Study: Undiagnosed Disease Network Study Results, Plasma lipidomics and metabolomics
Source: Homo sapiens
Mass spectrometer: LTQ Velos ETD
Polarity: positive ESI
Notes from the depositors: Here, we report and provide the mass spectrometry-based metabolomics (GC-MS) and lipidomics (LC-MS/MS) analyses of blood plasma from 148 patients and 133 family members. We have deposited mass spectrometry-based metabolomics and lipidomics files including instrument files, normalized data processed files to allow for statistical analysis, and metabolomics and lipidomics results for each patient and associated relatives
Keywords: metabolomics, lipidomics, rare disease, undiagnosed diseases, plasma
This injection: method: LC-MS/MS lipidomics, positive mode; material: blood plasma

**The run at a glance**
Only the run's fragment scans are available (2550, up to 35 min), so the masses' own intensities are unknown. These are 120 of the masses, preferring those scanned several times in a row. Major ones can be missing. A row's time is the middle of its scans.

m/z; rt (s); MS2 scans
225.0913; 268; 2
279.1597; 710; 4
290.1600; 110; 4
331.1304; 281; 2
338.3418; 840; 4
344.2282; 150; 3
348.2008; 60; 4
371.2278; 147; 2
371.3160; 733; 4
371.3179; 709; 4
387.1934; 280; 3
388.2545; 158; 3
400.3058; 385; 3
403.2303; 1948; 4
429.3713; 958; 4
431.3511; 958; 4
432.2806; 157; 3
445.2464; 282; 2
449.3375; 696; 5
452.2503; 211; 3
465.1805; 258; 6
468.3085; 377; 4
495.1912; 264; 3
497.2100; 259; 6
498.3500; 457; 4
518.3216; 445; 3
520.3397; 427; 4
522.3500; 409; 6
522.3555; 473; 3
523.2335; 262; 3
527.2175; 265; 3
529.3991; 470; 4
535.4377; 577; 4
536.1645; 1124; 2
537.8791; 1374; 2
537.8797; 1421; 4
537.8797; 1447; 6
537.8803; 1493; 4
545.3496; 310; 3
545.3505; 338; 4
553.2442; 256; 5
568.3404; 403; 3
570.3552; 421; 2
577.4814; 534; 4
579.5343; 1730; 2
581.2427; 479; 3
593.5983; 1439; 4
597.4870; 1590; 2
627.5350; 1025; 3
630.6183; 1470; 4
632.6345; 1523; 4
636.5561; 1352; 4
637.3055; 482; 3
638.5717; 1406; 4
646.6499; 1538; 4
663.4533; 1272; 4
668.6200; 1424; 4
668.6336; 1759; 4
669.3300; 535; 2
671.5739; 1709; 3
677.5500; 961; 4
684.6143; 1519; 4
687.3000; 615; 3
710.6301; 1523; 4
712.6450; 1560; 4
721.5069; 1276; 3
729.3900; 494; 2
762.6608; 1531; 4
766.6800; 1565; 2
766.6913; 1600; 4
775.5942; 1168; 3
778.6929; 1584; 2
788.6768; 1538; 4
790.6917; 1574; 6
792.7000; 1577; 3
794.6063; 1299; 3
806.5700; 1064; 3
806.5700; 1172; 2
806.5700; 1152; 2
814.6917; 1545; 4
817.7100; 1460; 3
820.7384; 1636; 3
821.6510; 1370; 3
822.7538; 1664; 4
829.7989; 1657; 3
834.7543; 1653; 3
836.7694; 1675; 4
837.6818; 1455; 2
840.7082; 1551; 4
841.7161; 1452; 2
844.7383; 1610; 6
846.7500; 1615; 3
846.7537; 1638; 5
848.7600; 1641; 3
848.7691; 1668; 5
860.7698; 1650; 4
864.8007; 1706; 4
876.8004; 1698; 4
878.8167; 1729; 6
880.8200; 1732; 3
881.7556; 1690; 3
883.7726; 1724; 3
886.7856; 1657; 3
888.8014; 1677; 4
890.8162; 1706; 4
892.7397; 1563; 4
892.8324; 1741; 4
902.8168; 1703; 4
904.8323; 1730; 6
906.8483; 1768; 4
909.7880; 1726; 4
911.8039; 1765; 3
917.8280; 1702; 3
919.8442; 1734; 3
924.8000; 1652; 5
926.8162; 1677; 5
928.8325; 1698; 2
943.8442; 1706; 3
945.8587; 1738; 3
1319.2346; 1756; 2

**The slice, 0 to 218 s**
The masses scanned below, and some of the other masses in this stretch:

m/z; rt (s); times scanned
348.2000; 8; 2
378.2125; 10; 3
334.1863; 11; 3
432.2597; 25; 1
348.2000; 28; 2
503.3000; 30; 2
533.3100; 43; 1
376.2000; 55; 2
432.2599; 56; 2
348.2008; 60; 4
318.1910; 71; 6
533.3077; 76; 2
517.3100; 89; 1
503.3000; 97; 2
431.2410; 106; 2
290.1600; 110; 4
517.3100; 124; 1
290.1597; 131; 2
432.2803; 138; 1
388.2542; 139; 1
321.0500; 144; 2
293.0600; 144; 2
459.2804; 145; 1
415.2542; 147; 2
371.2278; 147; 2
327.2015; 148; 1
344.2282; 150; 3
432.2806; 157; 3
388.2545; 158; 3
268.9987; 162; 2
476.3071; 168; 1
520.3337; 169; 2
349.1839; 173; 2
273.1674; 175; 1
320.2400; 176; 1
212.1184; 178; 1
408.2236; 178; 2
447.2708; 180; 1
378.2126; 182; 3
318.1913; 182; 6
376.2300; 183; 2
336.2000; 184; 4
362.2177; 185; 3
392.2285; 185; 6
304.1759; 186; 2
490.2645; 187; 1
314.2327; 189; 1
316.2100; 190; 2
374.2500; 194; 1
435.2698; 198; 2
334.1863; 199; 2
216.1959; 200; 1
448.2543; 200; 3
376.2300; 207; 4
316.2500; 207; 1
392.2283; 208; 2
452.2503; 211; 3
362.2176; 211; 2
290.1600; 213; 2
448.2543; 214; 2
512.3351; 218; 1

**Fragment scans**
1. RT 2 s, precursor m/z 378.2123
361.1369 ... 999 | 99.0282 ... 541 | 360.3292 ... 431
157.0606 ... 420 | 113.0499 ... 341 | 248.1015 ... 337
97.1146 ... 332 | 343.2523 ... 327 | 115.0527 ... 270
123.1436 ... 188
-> Small ions: 157.0606 C6H9N2O3+. No formula scored well. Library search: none.

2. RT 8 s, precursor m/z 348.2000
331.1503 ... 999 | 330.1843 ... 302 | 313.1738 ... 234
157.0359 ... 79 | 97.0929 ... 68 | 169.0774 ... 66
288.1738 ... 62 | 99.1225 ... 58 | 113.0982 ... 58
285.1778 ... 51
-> Ion formula probably C16H30NO7+. This scan alone may not settle the call.

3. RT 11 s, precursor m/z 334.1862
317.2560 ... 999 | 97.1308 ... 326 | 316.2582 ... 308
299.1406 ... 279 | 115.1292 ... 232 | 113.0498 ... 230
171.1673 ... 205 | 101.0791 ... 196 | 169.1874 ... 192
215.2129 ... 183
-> No formula scored well. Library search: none.

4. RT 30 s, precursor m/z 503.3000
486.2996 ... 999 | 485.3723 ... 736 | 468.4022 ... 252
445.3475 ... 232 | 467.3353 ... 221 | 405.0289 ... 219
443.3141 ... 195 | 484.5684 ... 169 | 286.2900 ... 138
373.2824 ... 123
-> Ion formula probably C29H43O7+. This scan alone may not settle the call.

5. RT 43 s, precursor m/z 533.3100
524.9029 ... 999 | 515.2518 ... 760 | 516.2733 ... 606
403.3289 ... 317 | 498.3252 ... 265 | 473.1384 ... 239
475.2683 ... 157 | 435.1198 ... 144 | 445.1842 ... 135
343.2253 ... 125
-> Ion formula probably C28H46NaO8+. This scan alone may not settle the call.

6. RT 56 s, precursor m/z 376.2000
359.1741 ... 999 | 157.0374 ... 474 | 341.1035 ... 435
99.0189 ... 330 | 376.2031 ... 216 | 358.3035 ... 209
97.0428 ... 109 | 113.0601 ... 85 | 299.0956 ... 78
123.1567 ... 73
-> Neutral losses: NH3 to 359.1741. Small ions: 113.0601 C6H9O2+, 99.0189 C3H3N2O2+. No formula scored well. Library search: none.

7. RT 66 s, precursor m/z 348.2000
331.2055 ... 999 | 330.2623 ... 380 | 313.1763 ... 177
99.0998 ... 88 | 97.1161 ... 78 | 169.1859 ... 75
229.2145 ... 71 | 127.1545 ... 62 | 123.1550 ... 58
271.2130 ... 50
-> Ion formula probably C16H30NO7+. This scan alone may not settle the call. Some main peaks are unassigned, so the spectrum may be mixed.

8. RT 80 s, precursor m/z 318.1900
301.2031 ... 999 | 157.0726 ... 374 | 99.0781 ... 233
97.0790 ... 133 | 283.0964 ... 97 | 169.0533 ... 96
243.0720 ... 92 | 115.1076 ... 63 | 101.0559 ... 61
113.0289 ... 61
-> Composition C15H28NO6+; not identified further. This scan alone may not settle the call. Some main peaks are unassigned, so the spectrum may be mixed.

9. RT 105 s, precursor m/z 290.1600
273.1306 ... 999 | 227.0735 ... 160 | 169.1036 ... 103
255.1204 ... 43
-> Ion formula probably C13H24NO6+. This scan alone may not settle the call.

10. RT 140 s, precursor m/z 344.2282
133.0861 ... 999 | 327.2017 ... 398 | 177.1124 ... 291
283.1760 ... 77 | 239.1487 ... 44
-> Fragment formulas: 327.2017 C14H31O8+, 133.0861 C6H13O3+. C14H30O8, seen as [M+NH4]+; assigned to heptaethylene glycol, OCCOCCOCCOCCOCCOCCOCCO. (p = 0.99). Likely class: Organooxygen compounds.
Possible structures for C14H30O8 [M+NH4]+ (probability):
  heptaethylene glycol, OCCOCCOCCOCCOCCOCCOCCO 99%
  something else 1%

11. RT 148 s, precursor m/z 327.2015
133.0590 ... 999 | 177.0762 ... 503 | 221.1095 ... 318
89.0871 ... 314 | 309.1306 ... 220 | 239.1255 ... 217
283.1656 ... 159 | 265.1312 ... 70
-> Elutes with scan 10, and together they fit one molecule, C14H30O8, as [M+NH4]+ there and [M+H]+ here. So this ion is probably C14H31O8+.

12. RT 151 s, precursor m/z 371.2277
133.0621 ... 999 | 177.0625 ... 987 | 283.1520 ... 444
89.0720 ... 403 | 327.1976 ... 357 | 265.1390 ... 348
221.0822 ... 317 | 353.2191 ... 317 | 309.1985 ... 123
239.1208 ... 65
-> Composition C16H35O9+; not identified further. This scan alone may not settle the call. Some main peaks are unassigned, so the spectrum may be mixed.

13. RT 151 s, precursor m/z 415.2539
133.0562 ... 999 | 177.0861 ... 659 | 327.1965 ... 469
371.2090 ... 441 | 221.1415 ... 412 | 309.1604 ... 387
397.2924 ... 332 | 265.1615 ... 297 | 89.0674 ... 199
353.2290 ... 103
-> Composition C18H39O10+; not identified further. This scan alone may not settle the call. Some main peaks are unassigned, so the spectrum may be mixed.

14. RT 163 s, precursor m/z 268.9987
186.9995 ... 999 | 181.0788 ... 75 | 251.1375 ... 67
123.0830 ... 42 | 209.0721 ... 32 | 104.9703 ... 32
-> Reads as salt cluster ion (C6H9O6Na4+). This scan alone may not settle the call. (p = 0.95)

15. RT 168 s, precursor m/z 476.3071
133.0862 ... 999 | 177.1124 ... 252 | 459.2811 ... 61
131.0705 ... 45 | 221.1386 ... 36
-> [M+NH4]+ of C20H42O11, probably decaethylene glycol, OCCOCCOCCOCCOCCOCCOCCOCCOCCOCCO. (p = 0.86). Likely class: Organooxygen compounds.
Possible structures for C20H42O11 [M+NH4]+ (probability):
  decaethylene glycol, OCCOCCOCCOCCOCCOCCOCCOCCOCCOCCO 86%
  something else 14%

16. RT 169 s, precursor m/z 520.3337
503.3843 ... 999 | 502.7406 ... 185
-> Composition C22H50NO12+; not identified further. This scan alone may not settle the call. Some main peaks are unassigned, so the spectrum may be mixed.

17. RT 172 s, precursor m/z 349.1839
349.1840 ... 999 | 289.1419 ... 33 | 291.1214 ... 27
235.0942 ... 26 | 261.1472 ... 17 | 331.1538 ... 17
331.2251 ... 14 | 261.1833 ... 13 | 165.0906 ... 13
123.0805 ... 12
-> Small ions: 123.0805 C8H11O+. No formula scored well. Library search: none.

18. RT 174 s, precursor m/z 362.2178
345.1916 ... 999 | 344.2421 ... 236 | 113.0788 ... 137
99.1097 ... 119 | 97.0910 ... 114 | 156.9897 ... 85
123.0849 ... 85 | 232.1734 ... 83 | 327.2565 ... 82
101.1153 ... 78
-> Neutral losses: NH3 to 345.1916. C17H32NO7+; most likely C17H28O7 as [M+NH4]+. No structure assigned. This scan alone may not settle the call. (p = 0.73)

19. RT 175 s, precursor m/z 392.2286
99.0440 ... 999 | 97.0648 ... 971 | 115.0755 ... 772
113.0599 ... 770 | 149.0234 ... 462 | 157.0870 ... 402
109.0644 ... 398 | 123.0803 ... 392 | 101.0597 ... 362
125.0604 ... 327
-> Ion formula probably C18H34NO8+. (p = 0.64)

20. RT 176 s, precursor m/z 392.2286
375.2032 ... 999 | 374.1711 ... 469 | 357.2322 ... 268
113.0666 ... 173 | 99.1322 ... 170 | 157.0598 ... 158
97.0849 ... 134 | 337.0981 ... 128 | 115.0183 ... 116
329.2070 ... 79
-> Neutral losses: NH3 to 375.2032. Ion formula probably C19H30N5O4+. This scan alone may not settle the call.

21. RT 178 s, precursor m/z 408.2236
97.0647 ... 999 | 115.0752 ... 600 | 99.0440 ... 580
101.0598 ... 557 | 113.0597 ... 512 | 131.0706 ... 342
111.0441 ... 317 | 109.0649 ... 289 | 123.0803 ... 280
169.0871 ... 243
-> Formula candidates: C18H34NO9+ 0.53; C19H38NO4S2+ 0.14. The first would be C18H30O9 as [M+NH4]+. Assuming C18H34NO9+: assigned product ions: 115.0752 C6H11O2+, 97.0647 C6H9O+. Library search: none.

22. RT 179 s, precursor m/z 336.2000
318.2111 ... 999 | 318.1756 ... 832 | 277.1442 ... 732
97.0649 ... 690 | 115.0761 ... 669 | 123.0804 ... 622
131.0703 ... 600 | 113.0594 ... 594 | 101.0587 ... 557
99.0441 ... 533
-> Ion formula probably C15H30NO7+. Another ion of the same compound would help confirm this.

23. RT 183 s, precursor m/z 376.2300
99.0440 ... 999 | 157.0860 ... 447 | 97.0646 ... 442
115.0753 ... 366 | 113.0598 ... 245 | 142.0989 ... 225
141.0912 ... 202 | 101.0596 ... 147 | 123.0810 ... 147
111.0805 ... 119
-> Small ions: 141.0912 C8H13O2+, 123.0810 C8H11O+, 113.0598 C6H9O2+, 111.0805 C7H11O+. Formula candidates: C16H35NNaO7+ 0.75. The first would be C16H35NO7 as [M+Na]+. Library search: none.

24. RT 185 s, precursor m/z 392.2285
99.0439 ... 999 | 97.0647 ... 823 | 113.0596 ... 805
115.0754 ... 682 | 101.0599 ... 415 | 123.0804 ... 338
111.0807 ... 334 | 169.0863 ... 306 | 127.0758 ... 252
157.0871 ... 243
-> Ion formula probably C18H34NO8+. (p = 0.64)

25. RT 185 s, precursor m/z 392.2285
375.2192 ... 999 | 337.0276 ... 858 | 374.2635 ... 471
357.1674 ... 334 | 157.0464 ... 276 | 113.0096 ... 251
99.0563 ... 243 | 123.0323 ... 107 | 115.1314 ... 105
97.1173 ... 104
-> Ion formula probably C19H30N5O4+. This scan alone may not settle the call. Some main peaks are unassigned, so the spectrum may be mixed.

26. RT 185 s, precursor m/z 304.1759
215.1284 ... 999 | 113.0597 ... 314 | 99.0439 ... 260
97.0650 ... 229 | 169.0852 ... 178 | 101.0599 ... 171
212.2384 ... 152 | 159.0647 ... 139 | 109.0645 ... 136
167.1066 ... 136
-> C14H26NO6+; most likely C14H22O6 as [M+NH4]+. No structure assigned. (p = 0.75)

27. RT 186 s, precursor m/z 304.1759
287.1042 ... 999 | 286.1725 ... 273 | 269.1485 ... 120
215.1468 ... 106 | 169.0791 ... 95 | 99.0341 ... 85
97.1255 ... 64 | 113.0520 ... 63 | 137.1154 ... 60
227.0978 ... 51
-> Ion formula probably C14H26NO6+. This scan alone may not settle the call. Some main peaks are unassigned, so the spectrum may be mixed.

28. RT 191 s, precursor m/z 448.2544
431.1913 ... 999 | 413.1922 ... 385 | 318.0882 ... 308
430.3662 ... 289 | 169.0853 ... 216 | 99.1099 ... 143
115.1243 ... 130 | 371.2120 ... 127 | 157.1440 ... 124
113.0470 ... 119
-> Small ions: 157.1440 C7H17N4+. No formula scored well. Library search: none.

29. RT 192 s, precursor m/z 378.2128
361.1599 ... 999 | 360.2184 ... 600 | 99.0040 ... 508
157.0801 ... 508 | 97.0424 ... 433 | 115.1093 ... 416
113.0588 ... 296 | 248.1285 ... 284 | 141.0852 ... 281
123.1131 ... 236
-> Ion formula probably C17H32NO8+. This scan alone may not settle the call. Some main peaks are unassigned, so the spectrum may be mixed.

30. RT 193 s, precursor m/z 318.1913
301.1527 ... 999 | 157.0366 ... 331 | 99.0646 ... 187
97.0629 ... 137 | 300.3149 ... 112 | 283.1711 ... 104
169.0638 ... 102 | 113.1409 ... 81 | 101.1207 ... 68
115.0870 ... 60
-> Composition C15H28NO6+; not identified further. This scan alone may not settle the call.

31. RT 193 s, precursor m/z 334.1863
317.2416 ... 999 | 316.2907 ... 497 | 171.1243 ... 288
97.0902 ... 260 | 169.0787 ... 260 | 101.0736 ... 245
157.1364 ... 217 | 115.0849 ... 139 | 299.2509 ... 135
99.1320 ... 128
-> Composition C15H28NO7+; not identified further. This scan alone may not settle the call. Some main peaks are unassigned, so the spectrum may be mixed.

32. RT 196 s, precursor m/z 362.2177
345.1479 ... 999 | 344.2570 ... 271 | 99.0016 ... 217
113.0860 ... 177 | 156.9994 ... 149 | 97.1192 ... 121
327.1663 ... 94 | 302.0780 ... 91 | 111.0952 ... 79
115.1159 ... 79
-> Composition C17H32NO7+; not identified further. This scan alone may not settle the call. Some main peaks are unassigned, so the spectrum may be mixed.

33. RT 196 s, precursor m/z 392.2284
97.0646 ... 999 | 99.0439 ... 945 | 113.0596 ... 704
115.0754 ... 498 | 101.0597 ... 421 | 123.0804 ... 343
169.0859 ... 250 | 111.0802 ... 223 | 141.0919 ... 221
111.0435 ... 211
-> Assigned ions: 115.0754 C6H11O2+, 113.0596 C6H9O2+, 99.0439 C5H7O2+, 97.0646 C6H9O+. Ion formula probably C18H34NO8+. (p = 0.64)

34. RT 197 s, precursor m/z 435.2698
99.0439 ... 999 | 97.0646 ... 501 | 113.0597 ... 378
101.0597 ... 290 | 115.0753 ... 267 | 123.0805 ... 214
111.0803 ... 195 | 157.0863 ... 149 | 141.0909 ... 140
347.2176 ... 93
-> Ion formula probably C20H39N2O8+. Another ion of the same compound would help confirm this. (p = 0.50)

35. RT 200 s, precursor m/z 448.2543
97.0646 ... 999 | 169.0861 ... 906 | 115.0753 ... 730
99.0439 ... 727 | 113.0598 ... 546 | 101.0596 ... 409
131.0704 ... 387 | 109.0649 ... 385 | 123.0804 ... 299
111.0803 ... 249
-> Ion formula probably C21H38NO9+. (p = 0.59)

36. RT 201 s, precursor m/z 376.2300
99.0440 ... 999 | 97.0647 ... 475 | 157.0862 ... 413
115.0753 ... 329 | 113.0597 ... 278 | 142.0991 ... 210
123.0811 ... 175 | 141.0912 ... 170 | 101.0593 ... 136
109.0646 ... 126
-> Small ions: 157.0862 C8H13O3+, 141.0912 C8H13O2+, 123.0811 C8H11O+. Formula candidates: C16H35NNaO7+ 0.76. The first would be C16H35NO7 as [M+Na]+. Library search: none.

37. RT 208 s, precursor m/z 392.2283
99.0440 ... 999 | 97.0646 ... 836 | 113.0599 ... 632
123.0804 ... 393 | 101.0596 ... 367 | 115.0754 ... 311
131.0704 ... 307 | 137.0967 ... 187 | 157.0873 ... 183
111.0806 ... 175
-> Ion formula probably C18H34NO8+. (p = 0.64)

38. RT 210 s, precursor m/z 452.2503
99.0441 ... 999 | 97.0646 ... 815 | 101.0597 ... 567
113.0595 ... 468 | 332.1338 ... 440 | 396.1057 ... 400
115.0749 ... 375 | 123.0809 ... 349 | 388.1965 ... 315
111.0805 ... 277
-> Small ions: 123.0809 C8H11O+. Formula candidates: C20H38NO10+ 0.14. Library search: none.

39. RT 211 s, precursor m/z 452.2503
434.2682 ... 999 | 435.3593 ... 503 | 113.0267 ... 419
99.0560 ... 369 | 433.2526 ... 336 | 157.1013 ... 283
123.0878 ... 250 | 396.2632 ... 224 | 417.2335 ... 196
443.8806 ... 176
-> Small ions: 157.1013 C12H13+, 99.0560 C4H7N2O+. No formula scored well. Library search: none.

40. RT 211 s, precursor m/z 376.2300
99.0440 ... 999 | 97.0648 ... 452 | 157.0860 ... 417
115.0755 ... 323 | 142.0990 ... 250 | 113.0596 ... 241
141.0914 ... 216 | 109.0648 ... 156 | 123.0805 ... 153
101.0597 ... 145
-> Small ions: 157.0860 C8H13O3+, 141.0914 C8H13O2+, 115.0755 C6H11O2+. Formula candidates: C16H35NNaO7+ 0.75. The first would be C16H35NO7 as [M+Na]+. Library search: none.

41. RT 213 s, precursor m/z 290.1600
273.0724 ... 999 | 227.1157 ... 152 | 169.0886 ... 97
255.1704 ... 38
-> Composition C13H24NO6+; not identified further. This scan alone may not settle the call. Some main peaks are unassigned, so the spectrum may be mixed.

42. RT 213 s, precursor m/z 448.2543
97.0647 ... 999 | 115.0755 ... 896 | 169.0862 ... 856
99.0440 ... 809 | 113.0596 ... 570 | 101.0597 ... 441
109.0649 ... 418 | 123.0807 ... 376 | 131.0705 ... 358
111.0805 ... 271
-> Ion formula probably C21H38NO9+. (p = 0.59)

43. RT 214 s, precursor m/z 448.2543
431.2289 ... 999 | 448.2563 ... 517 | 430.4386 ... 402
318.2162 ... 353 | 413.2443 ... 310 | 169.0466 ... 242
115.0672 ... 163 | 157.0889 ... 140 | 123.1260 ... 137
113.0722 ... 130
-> Neutral losses: NH3 to 431.2289. No formula scored well. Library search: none.

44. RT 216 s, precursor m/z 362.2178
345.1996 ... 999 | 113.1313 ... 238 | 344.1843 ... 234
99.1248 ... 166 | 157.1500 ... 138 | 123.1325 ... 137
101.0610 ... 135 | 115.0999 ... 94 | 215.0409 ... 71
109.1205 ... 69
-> Composition C17H32NO7+; not identified further. This scan alone may not settle the call.

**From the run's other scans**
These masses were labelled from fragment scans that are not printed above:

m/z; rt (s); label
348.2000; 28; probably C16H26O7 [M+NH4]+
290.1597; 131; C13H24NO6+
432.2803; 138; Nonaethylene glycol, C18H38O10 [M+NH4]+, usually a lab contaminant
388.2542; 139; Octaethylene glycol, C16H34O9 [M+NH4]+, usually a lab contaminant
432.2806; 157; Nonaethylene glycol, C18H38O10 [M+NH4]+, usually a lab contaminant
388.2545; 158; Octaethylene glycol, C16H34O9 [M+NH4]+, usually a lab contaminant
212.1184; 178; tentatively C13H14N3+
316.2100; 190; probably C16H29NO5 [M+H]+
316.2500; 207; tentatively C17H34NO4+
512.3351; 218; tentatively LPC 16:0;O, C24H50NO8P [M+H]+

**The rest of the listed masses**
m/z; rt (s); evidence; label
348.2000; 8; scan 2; tentatively C16H30NO7+
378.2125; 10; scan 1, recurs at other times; not assigned (perhaps background, or a peak's tail)
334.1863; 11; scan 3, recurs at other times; not assigned (perhaps background, or a peak's tail)
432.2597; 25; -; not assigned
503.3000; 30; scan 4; tentatively C29H43O7+
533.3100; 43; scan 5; tentatively C28H46NaO8+
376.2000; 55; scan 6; not assigned
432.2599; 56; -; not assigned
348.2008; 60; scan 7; tentatively C16H30NO7+ (the spectrum may be mixed)
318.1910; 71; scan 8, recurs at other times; probably C15H28NO6+ (the spectrum may be mixed) (perhaps background, or a peak's tail)
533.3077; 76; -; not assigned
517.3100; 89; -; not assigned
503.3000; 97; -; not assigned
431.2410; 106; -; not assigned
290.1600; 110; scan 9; tentatively C13H24NO6+
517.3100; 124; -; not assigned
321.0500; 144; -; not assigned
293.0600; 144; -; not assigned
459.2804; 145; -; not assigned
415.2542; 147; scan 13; probably C18H39O10+ (the spectrum may be mixed)
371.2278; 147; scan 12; probably C16H35O9+ (the spectrum may be mixed)
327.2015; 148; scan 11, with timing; probably [M+H]+ of the molecule that gives 344.2282 (heptaethylene glycol), usually a lab contaminant
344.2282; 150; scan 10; heptaethylene glycol, C14H30O8 [M+NH4]+, usually a lab contaminant
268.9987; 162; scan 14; probably a salt cluster ion
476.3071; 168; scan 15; likely decaethylene glycol, C20H42O11 [M+NH4]+, usually a lab contaminant
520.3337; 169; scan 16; probably C22H50NO12+ (the spectrum may be mixed), in a PEG-type series, so probably a contaminant
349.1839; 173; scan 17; not assigned
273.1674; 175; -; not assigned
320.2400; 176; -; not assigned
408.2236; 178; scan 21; not assigned
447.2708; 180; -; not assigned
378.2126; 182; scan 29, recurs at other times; tentatively C17H32NO8+ (the spectrum may be mixed) (perhaps background, or a peak's tail)
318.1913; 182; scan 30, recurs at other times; probably C15H28NO6+ (perhaps background, or a peak's tail)
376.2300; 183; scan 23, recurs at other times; not assigned (perhaps background, or a peak's tail)
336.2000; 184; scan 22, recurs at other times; tentatively C15H30NO7+ (perhaps background, or a peak's tail)
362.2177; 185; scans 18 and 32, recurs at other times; probably C17H28O7 [M+NH4]+ (perhaps background, or a peak's tail)
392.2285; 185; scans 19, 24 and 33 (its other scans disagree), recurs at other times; tentatively C18H34NO8+ (perhaps background, or a peak's tail)
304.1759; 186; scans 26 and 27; probably C14H22O6 [M+NH4]+
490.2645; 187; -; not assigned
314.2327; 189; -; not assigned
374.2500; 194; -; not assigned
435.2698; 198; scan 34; tentatively C20H39N2O8+
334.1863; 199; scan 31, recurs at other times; probably C15H28NO7+ (the spectrum may be mixed) (perhaps background, or a peak's tail)
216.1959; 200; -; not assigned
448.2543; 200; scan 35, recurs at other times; tentatively C21H38NO9+ (perhaps background, or a peak's tail)
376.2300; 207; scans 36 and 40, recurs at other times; not assigned (perhaps background, or a peak's tail)
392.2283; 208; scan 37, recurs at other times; tentatively C18H34NO8+ (perhaps background, or a peak's tail)
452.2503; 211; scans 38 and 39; not assigned
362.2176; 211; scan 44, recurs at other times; probably C17H32NO7+ (perhaps background, or a peak's tail)
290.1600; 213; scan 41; probably C13H24NO6+ (the spectrum may be mixed)
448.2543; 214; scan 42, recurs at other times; tentatively C21H38NO9+ (perhaps background, or a peak's tail)

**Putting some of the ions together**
- At 150 s, 2 masses probably come from one molecule, heptaethylene glycol (C14H30O8), usually a lab contaminant: 344.2282 [M+NH4]+ and 327.2015 [M+H]+.